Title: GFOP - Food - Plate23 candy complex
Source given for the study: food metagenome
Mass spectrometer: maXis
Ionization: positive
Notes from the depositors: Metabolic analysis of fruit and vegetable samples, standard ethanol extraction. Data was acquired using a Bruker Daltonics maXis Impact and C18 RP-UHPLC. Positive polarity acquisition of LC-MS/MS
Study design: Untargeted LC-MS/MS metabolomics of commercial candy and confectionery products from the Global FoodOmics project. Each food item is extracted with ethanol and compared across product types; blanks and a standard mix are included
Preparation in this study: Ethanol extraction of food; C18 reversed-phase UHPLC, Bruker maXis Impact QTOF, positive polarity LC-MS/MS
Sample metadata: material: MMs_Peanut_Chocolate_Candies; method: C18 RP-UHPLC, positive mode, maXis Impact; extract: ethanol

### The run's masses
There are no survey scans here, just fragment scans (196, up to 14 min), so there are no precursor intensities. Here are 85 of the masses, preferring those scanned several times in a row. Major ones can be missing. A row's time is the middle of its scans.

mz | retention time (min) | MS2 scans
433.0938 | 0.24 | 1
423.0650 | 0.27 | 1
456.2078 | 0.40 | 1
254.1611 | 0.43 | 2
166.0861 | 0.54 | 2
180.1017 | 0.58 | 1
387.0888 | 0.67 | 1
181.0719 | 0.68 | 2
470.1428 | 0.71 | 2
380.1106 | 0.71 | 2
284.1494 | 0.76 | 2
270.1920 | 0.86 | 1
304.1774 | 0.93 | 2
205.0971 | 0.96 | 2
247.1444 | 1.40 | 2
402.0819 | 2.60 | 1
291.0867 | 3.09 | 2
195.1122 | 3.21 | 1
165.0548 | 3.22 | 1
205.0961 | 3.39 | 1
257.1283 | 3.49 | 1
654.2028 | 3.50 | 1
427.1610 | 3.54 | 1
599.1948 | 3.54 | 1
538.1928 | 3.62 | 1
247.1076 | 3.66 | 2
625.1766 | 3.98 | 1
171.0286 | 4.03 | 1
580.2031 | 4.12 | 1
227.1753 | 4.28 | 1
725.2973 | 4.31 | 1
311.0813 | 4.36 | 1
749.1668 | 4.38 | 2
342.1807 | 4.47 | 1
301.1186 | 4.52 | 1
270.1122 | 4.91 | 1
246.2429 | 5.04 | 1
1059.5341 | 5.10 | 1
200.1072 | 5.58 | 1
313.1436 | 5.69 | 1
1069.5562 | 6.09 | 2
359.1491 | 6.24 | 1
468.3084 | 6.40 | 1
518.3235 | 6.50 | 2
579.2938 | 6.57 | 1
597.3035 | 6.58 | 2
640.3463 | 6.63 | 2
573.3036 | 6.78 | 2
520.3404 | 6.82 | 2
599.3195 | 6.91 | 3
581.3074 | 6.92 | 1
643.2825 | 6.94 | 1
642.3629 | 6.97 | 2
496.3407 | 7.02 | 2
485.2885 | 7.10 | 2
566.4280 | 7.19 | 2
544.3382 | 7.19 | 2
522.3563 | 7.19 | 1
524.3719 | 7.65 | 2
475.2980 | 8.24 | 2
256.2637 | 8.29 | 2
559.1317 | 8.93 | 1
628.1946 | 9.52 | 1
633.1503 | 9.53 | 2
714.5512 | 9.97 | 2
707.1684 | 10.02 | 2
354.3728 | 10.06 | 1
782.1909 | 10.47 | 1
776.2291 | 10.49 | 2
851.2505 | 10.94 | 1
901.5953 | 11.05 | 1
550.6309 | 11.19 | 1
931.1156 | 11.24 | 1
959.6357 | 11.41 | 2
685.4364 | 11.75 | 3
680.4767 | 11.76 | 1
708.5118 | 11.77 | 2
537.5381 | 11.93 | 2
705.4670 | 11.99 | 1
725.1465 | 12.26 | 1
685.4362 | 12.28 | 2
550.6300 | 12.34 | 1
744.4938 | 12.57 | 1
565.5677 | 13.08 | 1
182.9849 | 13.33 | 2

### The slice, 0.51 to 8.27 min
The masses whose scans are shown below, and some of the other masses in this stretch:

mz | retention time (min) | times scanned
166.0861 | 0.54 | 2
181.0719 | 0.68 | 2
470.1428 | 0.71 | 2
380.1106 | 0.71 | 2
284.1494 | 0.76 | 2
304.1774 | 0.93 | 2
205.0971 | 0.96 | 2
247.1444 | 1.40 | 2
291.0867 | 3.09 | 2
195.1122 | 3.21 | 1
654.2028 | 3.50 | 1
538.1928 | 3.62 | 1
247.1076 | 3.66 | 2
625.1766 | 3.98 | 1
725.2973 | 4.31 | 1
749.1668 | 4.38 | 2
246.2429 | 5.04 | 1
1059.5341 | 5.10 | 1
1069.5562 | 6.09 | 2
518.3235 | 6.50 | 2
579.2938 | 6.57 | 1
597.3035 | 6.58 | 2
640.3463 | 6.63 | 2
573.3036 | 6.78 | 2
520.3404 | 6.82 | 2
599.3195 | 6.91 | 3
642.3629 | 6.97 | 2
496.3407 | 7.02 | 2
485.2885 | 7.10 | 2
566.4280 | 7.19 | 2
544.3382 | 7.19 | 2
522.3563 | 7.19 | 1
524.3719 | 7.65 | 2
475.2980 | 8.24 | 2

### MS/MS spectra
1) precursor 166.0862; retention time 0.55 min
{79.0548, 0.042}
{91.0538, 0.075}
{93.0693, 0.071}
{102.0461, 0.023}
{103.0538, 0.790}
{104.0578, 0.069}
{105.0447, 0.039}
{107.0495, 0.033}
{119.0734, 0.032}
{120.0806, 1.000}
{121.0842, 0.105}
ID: Level 2: Phenylalanine | C9H11NO2 | [M+H]+ | NC(Cc1ccccc1)C(=O)O.
Fragment ions:
79.0548: C6H7+ from *c1ccccc1
91.0538: C7H7+ benzyl/tropylium
93.0693: C7H9+ from *Cc1ccccc1
103.0538: C8H7+ loss of CH5NO2
107.0495: C7H7O+ loss of C2H5NO
120.0806: C8H10N+ phenylalanine immonium

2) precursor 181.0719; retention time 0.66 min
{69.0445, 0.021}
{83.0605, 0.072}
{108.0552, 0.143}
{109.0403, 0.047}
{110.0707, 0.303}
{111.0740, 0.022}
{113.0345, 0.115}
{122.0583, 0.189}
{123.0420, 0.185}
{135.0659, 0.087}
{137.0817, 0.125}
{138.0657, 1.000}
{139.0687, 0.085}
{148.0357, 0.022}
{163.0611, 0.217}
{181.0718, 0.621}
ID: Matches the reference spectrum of Theobromine. Formula C7H8N4O2, ion [M+H]+, structure Cn1cnc2c1c(=O)[nH]c(=O)n2C.
Fragment ions:
69.0445: C3H5N2+
83.0605: C4H7N2+ loss of C3H2N2O2
108.0552: C5H6N3+ loss of C2H3NO2
110.0707: C5H8N3+ loss of C2HNO2
113.0345: C4H5N2O2+ loss of C3H4N2
122.0583: C5H6N4+•
123.0420: C5H5N3O+•
135.0659: C6H7N4+ loss of CH2O2
137.0817: C6H9N4+ loss of CO2
138.0657: C6H8N3O+ loss of HNCO
163.0611: C7H7N4O+ loss of H2O
181.0718: C7H9N4O2+ precursor

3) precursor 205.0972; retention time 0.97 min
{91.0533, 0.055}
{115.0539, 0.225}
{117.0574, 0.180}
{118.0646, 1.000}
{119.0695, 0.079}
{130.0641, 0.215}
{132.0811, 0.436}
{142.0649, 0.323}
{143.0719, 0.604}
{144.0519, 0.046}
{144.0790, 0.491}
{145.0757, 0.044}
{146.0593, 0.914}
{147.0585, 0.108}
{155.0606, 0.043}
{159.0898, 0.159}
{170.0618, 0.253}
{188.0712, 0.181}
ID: Tryptophan, C11H12N2O2, [M+H]+, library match (level 2). SMILES C(c1c[nH]c2ccccc12)C(N)C(=O)O.
Fragment ions:
91.0533: C7H7+
115.0539: C9H7+ loss of C2H6N2O2
117.0574: C8H7N+•
118.0646: C8H8N+ from *c1c[nH]c2ccccc12
130.0641: C9H8N+ indolylmethyl (quinolinium)
132.0811: C9H10N+ from *Cc1c[nH]c2ccccc12
142.0649: C10H8N+ loss of CH5NO2
143.0719: C10H9N+•
146.0593: C9H8NO+ loss of C2H5NO

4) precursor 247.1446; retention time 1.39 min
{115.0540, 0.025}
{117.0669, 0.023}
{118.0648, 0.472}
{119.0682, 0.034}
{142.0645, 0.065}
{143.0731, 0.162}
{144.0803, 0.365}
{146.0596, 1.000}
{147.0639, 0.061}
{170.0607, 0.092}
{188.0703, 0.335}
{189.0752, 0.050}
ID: The ion is C14H19N2O2+. Likely class: Carboxylic acids and derivatives.
Fragment ions:
118.0648: C8H8N+
142.0645: C10H8N+
143.0731: C10H9N+•
144.0803: C10H10N+
146.0596: C9H8NO+
188.0703: C11H10NO2+ loss of C3H9N

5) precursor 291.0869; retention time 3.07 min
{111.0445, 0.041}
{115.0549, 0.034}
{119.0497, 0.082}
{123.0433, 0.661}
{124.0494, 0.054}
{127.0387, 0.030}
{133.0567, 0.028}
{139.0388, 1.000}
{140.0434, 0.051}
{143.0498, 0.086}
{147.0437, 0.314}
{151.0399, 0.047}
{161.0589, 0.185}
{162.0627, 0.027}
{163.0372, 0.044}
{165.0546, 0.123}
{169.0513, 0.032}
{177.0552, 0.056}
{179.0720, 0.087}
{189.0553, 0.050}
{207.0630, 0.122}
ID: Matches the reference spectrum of epicatechin. Formula C15H14O6, ion [M+H]+, structure Oc1cc(O)c2c(c1)OC(c1ccc(O)c(O)c1)C(O)C2. Ambiguous: 3`,4,4`,5,7-Pentahydroxyflavan (Oc1cc(O)c2c(c1)OC(c1ccc(O)c(O)c1)CC2O) fits too.
Fragment ions:
111.0445: C6H7O2+
119.0497: C8H7O+
123.0433: C7H7O2+
127.0387: C6H7O3+
139.0388: C7H7O3+
147.0437: C9H7O2+
161.0589: C10H9O2+
165.0546: C9H9O3+

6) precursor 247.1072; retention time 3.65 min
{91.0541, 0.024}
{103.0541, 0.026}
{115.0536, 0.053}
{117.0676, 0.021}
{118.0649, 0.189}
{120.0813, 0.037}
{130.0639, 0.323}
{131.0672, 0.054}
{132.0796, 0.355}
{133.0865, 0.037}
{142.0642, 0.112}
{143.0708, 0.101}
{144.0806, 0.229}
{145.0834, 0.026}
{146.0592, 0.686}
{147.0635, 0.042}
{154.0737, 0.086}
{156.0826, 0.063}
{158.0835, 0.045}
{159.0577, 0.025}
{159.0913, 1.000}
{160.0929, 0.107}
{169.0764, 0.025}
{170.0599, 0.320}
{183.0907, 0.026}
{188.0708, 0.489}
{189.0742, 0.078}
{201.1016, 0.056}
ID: [M+H]+, C13H14N2O3, CC(O)=NC(Cc1c[nH]c2ccccc12)C(=O)O, N-Acetyltryptophan [level 2] No standard was run, so an isomer is possible.
Fragment ions:
115.0536: C9H7+
118.0649: C8H8N+ from *c1c[nH]c2ccccc12
130.0639: C9H8N+ indolylmethyl (quinolinium)
132.0796: C9H10N+ from *Cc1c[nH]c2ccccc12
142.0642: C10H8N+
143.0708: C7H11O3+
144.0806: C10H10N+
146.0592: C9H8NO+
159.0913: C10H11N2+ tryptophan immonium
169.0764: C11H9N2+ loss of C2H6O3
170.0599: C11H8NO+ loss of C2H7NO2
183.0907: C12H11N2+ loss of CH2O2 + H2O
188.0708: C11H10NO2+ from *C(Cc1c[nH]c2ccccc12)C(=O)O
201.1016: C12H13N2O+ loss of CH2O2

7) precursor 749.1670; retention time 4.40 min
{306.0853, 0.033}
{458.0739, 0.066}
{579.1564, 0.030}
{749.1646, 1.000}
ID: The ion is C37H37N2O9S3+. Likely class: Benzene and substituted derivatives.
Fragment ions:
306.0853: C8H20NO9S+
458.0739: C19H24NO6S3+
749.1646: C37H37N2O9S3+ precursor

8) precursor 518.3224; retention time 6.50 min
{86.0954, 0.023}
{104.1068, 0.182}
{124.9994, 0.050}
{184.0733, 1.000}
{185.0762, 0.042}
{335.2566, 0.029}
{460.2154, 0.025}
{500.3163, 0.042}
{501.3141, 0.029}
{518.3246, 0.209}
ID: [M+H]+ of LPC 18:3, C26H48NO7P (rule-based lipid annotation). Double-bond position and branching are not determined.
Fragment ions:
104.1068: C5H14NO+
124.9994: C2H6O4P+
184.0733: C5H15NO4P+
518.3246: C26H49NO7P+ precursor

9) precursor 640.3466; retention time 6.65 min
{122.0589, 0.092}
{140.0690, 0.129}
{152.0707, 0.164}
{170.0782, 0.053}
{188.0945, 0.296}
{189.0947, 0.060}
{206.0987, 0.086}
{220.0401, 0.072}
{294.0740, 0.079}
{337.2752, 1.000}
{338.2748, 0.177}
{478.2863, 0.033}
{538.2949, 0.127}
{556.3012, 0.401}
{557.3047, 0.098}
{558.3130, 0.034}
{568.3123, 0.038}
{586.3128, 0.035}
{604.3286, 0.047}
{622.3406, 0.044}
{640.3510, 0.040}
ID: C29H55NO12P+; most likely C29H54NO12P as [M+H]+. No structure assigned.
Candidates for C29H54NO12P [M+H]+, with the chance of each:
CCCCCC=CCC=CCCCCCCCC(=O)OCC(O)COP(=O)(O)OCCNCC1(O)OCC(O)C(O)C1O (0.44)
CCCCCC=CCC=CCCCCCCCC(=O)OC(CO)COP(=O)(O)OCCNCC1(O)OCC(O)C(O)C1O (0.27)
Hexosyl LPE 18:2, CCCCCC=CCC=CCCCCCCCC(=O)OC(CO)COP(=O)(O)OCCNC1OC(CO)C(O)C(O)C1O (0.06)
something else (0.23)
Fragment ions:
122.0589: C7H8NO+
152.0707: C8H10NO2+
337.2752: C24H35N+•
538.2949: C21H49NO12P+
556.3012: C28H47NO8P+
640.3510: C29H55NO12P+ precursor

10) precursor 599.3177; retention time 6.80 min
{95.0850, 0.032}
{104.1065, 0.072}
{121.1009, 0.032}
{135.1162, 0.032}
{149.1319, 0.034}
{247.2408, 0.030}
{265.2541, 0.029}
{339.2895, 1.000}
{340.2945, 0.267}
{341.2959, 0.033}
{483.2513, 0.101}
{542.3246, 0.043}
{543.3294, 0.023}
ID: Lipid LPI 18:1 (C27H51O12P, [M+H]+); chains and positions are not fixed.
Fragment ions:
339.2895: C21H39O3+
483.2513: C25H40O7P+

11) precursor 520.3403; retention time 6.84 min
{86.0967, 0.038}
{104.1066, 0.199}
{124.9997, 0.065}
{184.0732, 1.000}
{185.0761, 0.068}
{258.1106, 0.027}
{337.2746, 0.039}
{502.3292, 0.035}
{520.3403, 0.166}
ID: Fragments are those of a lysophosphatidylcholine. Mass fits LPC 18:2, C26H50NO7P, as [M+H]+. The chain is known only by its carbons and double bonds.
Fragment ions:
104.1066: C5H14NO+
124.9997: C2H6O4P+
184.0732: C5H15NO4P+
520.3403: C26H51NO7P+ precursor

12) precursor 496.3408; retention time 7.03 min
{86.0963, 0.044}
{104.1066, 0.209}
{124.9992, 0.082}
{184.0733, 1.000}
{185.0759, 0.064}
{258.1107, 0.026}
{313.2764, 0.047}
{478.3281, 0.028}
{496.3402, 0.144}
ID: lysophosphatidylcholine; LPC 16:0; C24H50NO7P; [M+H]+. The spectrum gives chain length, not branching or attachment site.
Fragment ions:
86.0963: C5H12N+
104.1066: C5H14NO+
124.9992: C2H6O4P+
184.0733: C5H15NO4P+
496.3402: C24H51NO7P+ precursor

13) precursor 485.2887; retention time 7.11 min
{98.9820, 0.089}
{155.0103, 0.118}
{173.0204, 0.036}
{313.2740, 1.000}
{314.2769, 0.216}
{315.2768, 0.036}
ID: Lipid LPG 16:0 (C22H45O9P, [M+H]+), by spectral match.
Fragment ions:
155.0103: C3H8O5P+
173.0204: C3H10O6P+
313.2740: C19H37O3+

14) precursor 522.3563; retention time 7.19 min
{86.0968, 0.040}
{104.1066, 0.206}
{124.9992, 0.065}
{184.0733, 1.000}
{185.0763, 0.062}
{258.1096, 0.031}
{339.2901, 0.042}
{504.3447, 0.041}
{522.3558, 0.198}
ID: Lipid: LPC 18:1 (C26H52NO7P, [M+H]+). Double-bond position and branching are not determined.
Fragment ions:
104.1066: C5H14NO+
124.9992: C2H6O4P+
184.0733: C5H15NO4P+
504.3447: C26H51NO6P+ loss of H2O
522.3558: C26H53NO7P+ precursor

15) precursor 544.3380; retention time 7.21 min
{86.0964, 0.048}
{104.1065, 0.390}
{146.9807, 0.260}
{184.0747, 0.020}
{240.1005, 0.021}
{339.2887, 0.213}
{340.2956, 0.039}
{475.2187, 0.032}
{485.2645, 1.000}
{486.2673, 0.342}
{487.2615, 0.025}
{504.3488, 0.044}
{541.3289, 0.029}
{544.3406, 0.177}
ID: Appears at about the same time as scan 14, and together they fit one molecule, C26H52NO7P, as [M+H]+ there and [M+Na]+ here. So this ion is probably C26H52NNaO7P+.
Fragment ions:
86.0964: C5H12N+
104.1065: C5H14NO+
146.9807: C2H5NaO4P+
339.2887: C21H39O3+
485.2645: C23H43NaO7P+ loss of C3H9N
544.3406: C26H52NNaO7P+ precursor

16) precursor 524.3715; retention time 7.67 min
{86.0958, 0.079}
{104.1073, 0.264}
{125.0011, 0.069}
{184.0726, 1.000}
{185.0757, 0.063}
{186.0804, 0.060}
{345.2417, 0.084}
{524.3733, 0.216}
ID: Fragments are those of a lysophosphatidylcholine. Mass fits LPC 18:0, C26H54NO7P, as [M+H]+. The spectrum gives chain length, not branching or attachment site.
Fragment ions:
86.0958: C5H12N+
104.1073: C5H14NO+
184.0726: C5H15NO4P+
524.3733: C26H55NO7P+ precursor

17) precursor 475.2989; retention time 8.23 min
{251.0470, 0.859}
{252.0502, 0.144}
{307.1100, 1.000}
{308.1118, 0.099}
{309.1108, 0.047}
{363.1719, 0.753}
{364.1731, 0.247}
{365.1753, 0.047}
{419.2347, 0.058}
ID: C28H44O4P+; most likely C28H43O4P as [M+H]+. No structure assigned. Likely class: Organic phosphoric acids and derivatives.
Fragment ions:
251.0470: C12H12O4P+
307.1100: C16H20O4P+
363.1719: C20H28O4P+
419.2347: C24H36O4P+ loss of C4H8

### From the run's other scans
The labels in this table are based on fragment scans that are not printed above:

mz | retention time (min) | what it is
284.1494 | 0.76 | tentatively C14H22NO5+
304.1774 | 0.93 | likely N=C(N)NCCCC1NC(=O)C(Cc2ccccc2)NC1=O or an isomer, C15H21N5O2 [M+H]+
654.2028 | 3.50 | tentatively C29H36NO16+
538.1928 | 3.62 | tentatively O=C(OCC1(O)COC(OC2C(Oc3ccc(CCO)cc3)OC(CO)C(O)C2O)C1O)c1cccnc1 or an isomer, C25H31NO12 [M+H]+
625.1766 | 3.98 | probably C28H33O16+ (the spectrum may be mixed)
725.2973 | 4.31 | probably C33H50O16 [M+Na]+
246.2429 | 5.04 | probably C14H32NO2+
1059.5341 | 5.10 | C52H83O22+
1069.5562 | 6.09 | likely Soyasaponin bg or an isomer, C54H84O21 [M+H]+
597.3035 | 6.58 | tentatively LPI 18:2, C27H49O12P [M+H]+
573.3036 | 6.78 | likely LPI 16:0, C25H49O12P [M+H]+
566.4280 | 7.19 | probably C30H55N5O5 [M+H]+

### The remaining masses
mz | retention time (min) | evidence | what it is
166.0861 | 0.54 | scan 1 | putatively Phenylalanine, C9H11NO2 [M+H]+
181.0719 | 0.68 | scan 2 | putatively Theobromine, C7H8N4O2 [M+H]+
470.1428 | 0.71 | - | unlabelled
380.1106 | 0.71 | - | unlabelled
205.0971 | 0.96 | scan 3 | putatively Tryptophan, C11H12N2O2 [M+H]+
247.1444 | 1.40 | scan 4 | C14H19N2O2+
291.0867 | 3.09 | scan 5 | putatively epicatechin or an isomer, C15H14O6 [M+H]+
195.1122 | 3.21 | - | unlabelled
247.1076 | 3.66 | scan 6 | putatively N-Acetyltryptophan, C13H14N2O3 [M+H]+
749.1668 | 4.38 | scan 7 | C37H37N2O9S3+
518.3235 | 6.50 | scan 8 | LPC 18:3, C26H48NO7P [M+H]+
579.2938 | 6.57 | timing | probably [M+H-H2O]+ of the molecule that gives 597.3035 (tentatively LPI 18:2)
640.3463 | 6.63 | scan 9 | probably C29H54NO12P [M+H]+
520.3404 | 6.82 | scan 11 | LPC 18:2, C26H50NO7P [M+H]+
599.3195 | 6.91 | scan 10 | LPI 18:1, C27H51O12P [M+H]+
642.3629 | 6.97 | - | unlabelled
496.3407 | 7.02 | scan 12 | LPC 16:0, C24H50NO7P [M+H]+
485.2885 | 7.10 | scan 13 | putatively LPG 16:0, C22H45O9P [M+H]+
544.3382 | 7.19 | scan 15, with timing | probably [M+Na]+ of the molecule that gives 522.3563 (LPC 18:1)
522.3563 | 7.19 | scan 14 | LPC 18:1, C26H52NO7P [M+H]+
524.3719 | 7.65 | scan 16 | LPC 18:0, C26H54NO7P [M+H]+
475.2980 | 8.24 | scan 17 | probably C28H43O4P [M+H]+

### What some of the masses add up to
- At 6.58 min, 2 masses probably come from one molecule, tentatively LPI 18:2 (C27H49O12P): 597.3035 [M+H]+ and 579.2938 [M+H-H2O]+.
- At 7.19 min, 2 masses probably come from one molecule, LPC 18:1 (C26H52NO7P): 522.3563 [M+H]+ and 544.3382 [M+Na]+.